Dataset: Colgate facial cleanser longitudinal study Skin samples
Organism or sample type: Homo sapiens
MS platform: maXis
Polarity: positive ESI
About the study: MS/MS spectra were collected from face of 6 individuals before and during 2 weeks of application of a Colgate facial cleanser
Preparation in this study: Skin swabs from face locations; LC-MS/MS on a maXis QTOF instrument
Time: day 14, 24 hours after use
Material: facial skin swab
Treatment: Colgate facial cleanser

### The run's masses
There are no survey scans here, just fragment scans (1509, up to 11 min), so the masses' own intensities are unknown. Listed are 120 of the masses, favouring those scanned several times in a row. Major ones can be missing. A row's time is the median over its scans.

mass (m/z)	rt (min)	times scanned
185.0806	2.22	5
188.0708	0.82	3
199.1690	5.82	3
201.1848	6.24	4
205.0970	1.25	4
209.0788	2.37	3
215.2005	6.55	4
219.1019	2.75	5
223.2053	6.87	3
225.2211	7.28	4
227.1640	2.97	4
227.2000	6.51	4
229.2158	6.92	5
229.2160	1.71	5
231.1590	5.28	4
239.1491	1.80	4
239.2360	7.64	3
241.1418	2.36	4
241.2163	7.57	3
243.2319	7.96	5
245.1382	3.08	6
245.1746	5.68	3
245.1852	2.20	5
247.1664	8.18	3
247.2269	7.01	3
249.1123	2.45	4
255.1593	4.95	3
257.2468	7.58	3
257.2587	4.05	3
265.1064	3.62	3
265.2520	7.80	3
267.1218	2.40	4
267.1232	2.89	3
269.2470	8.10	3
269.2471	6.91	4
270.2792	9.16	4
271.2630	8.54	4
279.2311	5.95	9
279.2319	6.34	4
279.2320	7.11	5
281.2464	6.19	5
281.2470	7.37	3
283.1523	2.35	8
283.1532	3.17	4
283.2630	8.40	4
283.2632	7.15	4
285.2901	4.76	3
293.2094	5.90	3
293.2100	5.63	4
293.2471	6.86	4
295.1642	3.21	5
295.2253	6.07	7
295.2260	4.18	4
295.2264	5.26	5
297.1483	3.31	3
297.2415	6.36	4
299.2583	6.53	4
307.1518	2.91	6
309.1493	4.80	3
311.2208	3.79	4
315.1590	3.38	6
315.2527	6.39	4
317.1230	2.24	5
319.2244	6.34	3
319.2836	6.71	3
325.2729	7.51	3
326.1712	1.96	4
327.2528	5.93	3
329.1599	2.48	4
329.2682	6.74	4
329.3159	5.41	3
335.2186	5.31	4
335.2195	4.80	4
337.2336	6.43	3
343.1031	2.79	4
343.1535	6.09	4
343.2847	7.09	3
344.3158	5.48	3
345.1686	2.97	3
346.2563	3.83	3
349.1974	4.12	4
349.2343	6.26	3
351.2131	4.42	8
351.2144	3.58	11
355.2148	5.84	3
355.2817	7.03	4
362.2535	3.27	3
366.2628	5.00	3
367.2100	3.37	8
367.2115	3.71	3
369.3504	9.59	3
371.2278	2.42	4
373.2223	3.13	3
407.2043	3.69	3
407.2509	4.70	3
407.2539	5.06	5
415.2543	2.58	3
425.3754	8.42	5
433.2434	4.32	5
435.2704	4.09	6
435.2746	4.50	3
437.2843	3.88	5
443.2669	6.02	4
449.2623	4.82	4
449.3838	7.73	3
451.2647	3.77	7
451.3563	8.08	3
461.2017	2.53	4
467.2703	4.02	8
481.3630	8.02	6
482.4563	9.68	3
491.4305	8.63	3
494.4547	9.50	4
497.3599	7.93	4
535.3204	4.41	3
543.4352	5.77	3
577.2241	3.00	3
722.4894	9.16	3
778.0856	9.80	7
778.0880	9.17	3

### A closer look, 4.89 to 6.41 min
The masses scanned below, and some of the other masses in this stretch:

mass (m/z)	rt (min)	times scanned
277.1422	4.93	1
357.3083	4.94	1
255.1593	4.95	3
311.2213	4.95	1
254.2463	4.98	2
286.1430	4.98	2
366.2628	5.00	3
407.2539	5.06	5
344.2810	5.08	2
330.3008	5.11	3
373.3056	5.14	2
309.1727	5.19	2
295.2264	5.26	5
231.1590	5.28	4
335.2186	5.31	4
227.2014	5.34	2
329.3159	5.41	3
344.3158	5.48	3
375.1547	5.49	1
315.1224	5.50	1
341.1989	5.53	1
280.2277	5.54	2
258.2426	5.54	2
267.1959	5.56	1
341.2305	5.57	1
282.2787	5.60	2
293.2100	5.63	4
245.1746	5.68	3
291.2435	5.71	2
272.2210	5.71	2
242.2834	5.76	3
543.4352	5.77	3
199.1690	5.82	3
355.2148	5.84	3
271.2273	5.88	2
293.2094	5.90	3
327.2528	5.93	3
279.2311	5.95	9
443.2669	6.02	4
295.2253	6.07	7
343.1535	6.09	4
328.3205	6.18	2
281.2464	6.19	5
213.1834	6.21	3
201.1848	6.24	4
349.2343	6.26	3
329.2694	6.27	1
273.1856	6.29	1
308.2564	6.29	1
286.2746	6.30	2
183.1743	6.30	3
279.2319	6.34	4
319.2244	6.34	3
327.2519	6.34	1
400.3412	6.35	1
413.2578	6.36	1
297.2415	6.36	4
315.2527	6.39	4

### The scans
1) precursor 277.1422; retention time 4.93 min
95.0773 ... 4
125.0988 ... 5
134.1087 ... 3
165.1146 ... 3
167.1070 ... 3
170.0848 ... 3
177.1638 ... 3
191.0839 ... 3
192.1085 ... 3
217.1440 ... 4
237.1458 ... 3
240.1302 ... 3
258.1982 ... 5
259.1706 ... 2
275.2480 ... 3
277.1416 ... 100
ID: Ion formula probably C14H22NaO4+. A better scan would help confirm this.

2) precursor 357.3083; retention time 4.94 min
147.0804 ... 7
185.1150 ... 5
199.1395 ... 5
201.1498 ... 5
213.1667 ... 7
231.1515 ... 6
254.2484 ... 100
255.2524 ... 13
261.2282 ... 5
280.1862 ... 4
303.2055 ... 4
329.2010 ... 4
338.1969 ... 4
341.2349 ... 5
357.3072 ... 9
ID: Ion formula probably C20H41N2O3+. A better scan would help confirm this.
Peak formulas, by exact mass:
  147.0804 = C10H11O+
  201.1498 = C11H21O3+ (C9H20N2 lost)
  254.2484 = C16H32NO+ (C4H9NO2 lost)
  357.3072 = C20H41N2O3+ precursor

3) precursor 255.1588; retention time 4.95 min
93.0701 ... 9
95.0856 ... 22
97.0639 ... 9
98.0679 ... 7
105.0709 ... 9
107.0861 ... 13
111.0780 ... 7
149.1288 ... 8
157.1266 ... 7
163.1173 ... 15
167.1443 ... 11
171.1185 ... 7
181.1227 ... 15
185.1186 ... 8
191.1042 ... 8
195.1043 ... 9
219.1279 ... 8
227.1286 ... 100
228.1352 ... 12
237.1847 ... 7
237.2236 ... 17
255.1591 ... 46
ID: Ion formula probably C14H23O4+.
Peak formulas, by exact mass:
  93.0701 = C7H9+ (C7H14O4 lost)
  95.0856 = C7H11+ (C7H12O4 lost)
  97.0639 = C6H9O+ (C8H14O3 lost)
  105.0709 = C8H9+ (C6H14O4 lost)
  107.0861 = C8H11+ (C6H12O4 lost)
  181.1227 = C11H17O2+ (C3H6O2 lost)
  227.1286 = C12H19O4+ (C2H4 lost)
  255.1591 = C14H23O4+ precursor
Chance of each structure for C14H22O4 [M+H]+:
  CCOC(=O)CC1(C)CCC2C1C(=O)OC2(C)C (0.07)
  ethyl 2,4-dioxo-6-pentylcyclohexane-1-carboxylate, CCCCCC1CC(=O)CC(=O)C1C(=O)OCC (0.03)
  other (0.90)

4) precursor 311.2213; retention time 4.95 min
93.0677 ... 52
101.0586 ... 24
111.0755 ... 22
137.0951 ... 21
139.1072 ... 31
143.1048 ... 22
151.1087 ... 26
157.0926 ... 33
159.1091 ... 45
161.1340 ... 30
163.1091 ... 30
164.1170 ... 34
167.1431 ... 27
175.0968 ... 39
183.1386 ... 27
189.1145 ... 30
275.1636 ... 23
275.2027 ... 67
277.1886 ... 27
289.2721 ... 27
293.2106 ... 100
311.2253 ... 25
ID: C18H31O4+; most likely C18H30O4 as [M+H]+. No structure assigned. Much of the strong signal is not assigned to this ion.

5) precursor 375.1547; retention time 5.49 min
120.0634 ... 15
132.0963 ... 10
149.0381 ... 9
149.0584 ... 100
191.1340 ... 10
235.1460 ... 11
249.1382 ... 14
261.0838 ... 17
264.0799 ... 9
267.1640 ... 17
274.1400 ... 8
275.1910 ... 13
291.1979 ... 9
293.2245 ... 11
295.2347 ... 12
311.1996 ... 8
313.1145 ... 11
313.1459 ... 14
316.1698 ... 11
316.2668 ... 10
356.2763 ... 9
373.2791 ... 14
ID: Ion formula probably C19H23N2O6+. A better scan would help confirm this.

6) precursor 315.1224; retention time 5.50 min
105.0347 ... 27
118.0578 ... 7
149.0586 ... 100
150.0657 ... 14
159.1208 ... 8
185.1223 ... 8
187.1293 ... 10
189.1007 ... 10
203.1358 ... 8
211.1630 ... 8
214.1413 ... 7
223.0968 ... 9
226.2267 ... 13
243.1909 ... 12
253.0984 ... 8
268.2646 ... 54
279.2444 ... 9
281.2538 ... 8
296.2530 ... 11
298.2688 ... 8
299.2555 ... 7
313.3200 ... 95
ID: C18H19O5+; most likely C18H18O5 as [M+H]+. No structure assigned. Much of the strong signal is not assigned to this ion.

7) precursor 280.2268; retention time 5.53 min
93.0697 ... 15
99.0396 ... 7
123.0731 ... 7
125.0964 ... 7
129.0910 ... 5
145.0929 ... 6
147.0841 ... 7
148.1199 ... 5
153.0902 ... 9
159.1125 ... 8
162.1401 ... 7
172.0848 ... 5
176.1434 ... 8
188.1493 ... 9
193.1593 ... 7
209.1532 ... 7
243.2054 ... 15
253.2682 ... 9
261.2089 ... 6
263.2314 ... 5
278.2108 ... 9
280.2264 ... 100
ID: Composition C15H31NNaO2+; not identified further. Another ion of the same compound would help confirm this.

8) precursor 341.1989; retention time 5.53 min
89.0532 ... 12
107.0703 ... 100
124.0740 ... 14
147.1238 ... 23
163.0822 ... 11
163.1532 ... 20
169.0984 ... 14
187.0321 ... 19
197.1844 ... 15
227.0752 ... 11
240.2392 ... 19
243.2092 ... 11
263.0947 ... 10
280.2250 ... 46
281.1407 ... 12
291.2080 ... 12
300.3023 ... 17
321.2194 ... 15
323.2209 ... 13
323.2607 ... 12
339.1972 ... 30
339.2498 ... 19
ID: Composition C15H33O6S+; not identified further. A better scan would help confirm this. Much of the strong signal is not assigned to this ion.

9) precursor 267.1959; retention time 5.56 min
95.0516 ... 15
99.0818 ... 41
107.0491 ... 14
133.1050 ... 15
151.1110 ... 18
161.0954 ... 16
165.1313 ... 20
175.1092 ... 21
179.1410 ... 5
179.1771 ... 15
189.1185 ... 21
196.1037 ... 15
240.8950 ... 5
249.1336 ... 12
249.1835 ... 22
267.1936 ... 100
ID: Ion formula probably C16H27O3+. A better scan would help confirm this.

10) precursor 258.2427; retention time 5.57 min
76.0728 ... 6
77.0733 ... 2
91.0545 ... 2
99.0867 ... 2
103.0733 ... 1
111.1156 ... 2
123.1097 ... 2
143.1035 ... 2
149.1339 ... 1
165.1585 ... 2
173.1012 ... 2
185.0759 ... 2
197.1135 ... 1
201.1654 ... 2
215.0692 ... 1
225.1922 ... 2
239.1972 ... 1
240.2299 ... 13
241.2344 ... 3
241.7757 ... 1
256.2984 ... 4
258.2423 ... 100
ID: C15H32NO2+; most likely C15H31NO2 as [M+H]+. No structure assigned.

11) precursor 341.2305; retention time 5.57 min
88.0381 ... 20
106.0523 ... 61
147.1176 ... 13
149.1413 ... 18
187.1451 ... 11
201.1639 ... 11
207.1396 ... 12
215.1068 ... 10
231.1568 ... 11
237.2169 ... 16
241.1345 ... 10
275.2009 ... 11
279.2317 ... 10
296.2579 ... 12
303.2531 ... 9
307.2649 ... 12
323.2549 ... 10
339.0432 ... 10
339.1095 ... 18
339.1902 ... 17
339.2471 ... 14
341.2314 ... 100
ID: Ion formula probably C19H33O5+. This spectrum alone may not be enough to confirm it. Much of the strong signal is not assigned to this ion.

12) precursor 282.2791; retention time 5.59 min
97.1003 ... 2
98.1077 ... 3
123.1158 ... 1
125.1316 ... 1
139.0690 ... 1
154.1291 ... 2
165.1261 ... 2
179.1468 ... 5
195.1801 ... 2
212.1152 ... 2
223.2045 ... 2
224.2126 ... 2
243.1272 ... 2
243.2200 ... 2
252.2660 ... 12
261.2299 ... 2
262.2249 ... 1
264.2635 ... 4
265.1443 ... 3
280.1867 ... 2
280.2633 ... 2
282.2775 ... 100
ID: Ion formula probably C18H36NO+.

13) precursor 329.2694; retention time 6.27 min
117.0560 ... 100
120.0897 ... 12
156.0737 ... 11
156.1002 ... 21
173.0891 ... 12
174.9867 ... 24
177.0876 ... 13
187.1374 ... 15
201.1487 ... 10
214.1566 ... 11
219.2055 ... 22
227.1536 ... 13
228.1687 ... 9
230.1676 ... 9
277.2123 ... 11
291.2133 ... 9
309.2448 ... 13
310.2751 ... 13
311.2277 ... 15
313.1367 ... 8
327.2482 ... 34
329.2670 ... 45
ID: Ion formula probably C19H37O4+. A better scan would help confirm this. Much of the strong signal is not assigned to this ion.

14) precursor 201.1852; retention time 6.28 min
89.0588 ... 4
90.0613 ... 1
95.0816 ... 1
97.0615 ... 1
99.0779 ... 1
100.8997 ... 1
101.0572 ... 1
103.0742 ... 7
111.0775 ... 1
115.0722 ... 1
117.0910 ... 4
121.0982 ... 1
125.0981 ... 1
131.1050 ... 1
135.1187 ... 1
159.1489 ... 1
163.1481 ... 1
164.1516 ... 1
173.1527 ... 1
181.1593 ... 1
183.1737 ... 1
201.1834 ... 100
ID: C12H25O2+; most likely C12H24O2 as [M+H]+. No structure assigned. Likely class: Fatty Acyls. A better scan would help confirm this.
Peak formulas, by exact mass:
  103.0742 = C5H11O2+ (C7H14 lost)
  117.0910 = C6H13O2+ (C6H12 lost)
  173.1527 = C10H21O2+ (C2H4 lost)
  183.1737 = C12H23O+ (H2O lost)
  201.1834 = C12H25O2+ precursor

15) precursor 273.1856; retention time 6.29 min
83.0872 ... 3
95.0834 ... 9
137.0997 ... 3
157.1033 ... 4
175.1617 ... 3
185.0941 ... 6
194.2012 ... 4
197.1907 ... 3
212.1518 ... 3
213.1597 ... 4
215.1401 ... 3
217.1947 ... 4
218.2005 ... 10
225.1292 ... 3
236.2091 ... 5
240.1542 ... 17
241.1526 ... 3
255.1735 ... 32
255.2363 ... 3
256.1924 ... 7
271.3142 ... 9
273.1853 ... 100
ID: [M+H]+ of C18H24O2; best candidate, uncertain: Galaxolidone, CC1COC(=O)c2cc3c(cc21)C(C)(C)C(C)C3(C)C.

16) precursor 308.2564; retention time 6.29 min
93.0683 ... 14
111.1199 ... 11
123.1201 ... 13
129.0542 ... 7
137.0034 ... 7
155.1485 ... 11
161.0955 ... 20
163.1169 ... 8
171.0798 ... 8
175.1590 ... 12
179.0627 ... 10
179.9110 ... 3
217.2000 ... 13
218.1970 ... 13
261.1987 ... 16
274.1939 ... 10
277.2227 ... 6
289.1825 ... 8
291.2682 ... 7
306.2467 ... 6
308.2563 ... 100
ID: Ion formula probably C19H34NO2+. A better scan would help confirm this.

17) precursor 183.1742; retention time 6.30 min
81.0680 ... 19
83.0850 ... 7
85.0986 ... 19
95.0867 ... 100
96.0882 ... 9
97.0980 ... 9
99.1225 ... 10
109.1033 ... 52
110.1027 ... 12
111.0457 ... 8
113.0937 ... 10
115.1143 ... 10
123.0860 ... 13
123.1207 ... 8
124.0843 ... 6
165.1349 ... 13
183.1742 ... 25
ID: Composition C12H23O+; not identified further. A better scan would help confirm this. Much of the strong signal is not assigned to this ion.

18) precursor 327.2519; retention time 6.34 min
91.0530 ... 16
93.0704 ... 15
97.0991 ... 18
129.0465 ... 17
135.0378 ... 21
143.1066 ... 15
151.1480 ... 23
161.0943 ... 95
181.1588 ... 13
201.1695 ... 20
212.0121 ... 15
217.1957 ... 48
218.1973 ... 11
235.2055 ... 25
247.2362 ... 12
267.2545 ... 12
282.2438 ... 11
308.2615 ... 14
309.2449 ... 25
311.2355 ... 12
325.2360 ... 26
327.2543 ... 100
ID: Composition C19H35O4+; not identified further.

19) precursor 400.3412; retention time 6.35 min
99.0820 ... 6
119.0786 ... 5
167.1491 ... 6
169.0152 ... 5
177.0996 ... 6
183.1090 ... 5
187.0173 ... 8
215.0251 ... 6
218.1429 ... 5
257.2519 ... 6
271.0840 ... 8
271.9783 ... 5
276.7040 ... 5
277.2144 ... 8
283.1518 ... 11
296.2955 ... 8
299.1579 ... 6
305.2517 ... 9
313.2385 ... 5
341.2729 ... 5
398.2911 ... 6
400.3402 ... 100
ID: Ion formula probably C23H46NO4+.

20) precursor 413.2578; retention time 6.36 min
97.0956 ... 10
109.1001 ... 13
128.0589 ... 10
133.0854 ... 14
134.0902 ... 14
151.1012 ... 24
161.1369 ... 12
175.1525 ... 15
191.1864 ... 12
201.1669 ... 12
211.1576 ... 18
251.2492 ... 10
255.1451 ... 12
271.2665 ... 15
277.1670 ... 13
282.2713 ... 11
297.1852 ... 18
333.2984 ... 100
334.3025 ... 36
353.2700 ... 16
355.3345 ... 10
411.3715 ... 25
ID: Ion formula probably C19H41O7S+. A better scan would help confirm this.

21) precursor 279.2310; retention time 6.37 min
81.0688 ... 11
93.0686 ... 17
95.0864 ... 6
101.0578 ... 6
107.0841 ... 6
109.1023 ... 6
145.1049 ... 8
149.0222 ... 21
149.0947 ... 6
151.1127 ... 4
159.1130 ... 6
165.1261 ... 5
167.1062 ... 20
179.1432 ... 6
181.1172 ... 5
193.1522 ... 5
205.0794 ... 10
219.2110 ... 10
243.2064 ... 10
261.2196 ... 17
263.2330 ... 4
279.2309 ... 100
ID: Composition C18H31O2+; not identified further.

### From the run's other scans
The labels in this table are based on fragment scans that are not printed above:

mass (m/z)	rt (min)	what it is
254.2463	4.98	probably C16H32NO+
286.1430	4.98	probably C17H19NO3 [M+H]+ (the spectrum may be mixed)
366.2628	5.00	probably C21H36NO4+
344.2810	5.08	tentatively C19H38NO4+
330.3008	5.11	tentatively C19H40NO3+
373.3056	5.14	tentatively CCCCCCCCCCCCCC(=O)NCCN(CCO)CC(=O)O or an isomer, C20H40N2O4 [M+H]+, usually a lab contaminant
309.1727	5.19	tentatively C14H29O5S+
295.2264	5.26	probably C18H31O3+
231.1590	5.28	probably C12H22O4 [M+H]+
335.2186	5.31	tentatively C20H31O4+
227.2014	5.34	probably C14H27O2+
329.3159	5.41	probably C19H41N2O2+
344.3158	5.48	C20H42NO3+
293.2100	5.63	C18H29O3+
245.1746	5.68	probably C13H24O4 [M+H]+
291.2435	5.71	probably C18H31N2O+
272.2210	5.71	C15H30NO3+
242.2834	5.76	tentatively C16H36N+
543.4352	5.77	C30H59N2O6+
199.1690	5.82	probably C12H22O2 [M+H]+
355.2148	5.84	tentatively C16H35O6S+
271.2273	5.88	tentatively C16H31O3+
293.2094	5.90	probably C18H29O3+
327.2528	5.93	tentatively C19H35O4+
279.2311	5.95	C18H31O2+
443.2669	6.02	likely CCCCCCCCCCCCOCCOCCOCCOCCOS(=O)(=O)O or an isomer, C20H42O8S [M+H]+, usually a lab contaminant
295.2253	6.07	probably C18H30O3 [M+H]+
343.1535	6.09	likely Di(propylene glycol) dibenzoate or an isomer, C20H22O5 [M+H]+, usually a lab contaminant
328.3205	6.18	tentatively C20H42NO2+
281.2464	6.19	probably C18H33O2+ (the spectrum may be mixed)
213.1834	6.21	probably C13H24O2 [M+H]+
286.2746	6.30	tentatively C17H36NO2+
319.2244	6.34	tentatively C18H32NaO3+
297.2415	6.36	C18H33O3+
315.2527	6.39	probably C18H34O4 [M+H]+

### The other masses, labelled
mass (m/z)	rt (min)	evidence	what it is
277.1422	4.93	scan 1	tentatively C14H22NaO4+
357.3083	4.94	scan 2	tentatively C20H41N2O3+
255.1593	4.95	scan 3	tentatively C14H23O4+
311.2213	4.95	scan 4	probably C18H30O4 [M+H]+ (the spectrum may be mixed)
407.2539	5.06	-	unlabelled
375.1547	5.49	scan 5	tentatively C19H23N2O6+
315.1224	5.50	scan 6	probably C18H18O5 [M+H]+ (the spectrum may be mixed)
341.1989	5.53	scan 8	probably C15H33O6S+ (the spectrum may be mixed)
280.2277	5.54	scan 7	probably C15H31NNaO2+
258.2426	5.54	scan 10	probably C15H31NO2 [M+H]+
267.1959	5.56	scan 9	tentatively C16H27O3+
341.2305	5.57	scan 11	tentatively C19H33O5+ (the spectrum may be mixed)
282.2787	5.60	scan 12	tentatively C18H36NO+
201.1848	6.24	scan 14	probably C12H24O2 [M+H]+
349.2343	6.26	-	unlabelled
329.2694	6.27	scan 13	tentatively C19H37O4+ (the spectrum may be mixed)
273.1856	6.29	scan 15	tentatively Galaxolidone, C18H24O2 [M+H]+, usually a lab contaminant
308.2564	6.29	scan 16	tentatively C19H34NO2+
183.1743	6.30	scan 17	probably C12H23O+ (the spectrum may be mixed)
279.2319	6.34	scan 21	probably C18H31O2+
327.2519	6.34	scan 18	probably C19H35O4+
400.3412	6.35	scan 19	tentatively C23H46NO4+
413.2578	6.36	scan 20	tentatively C19H41O7S+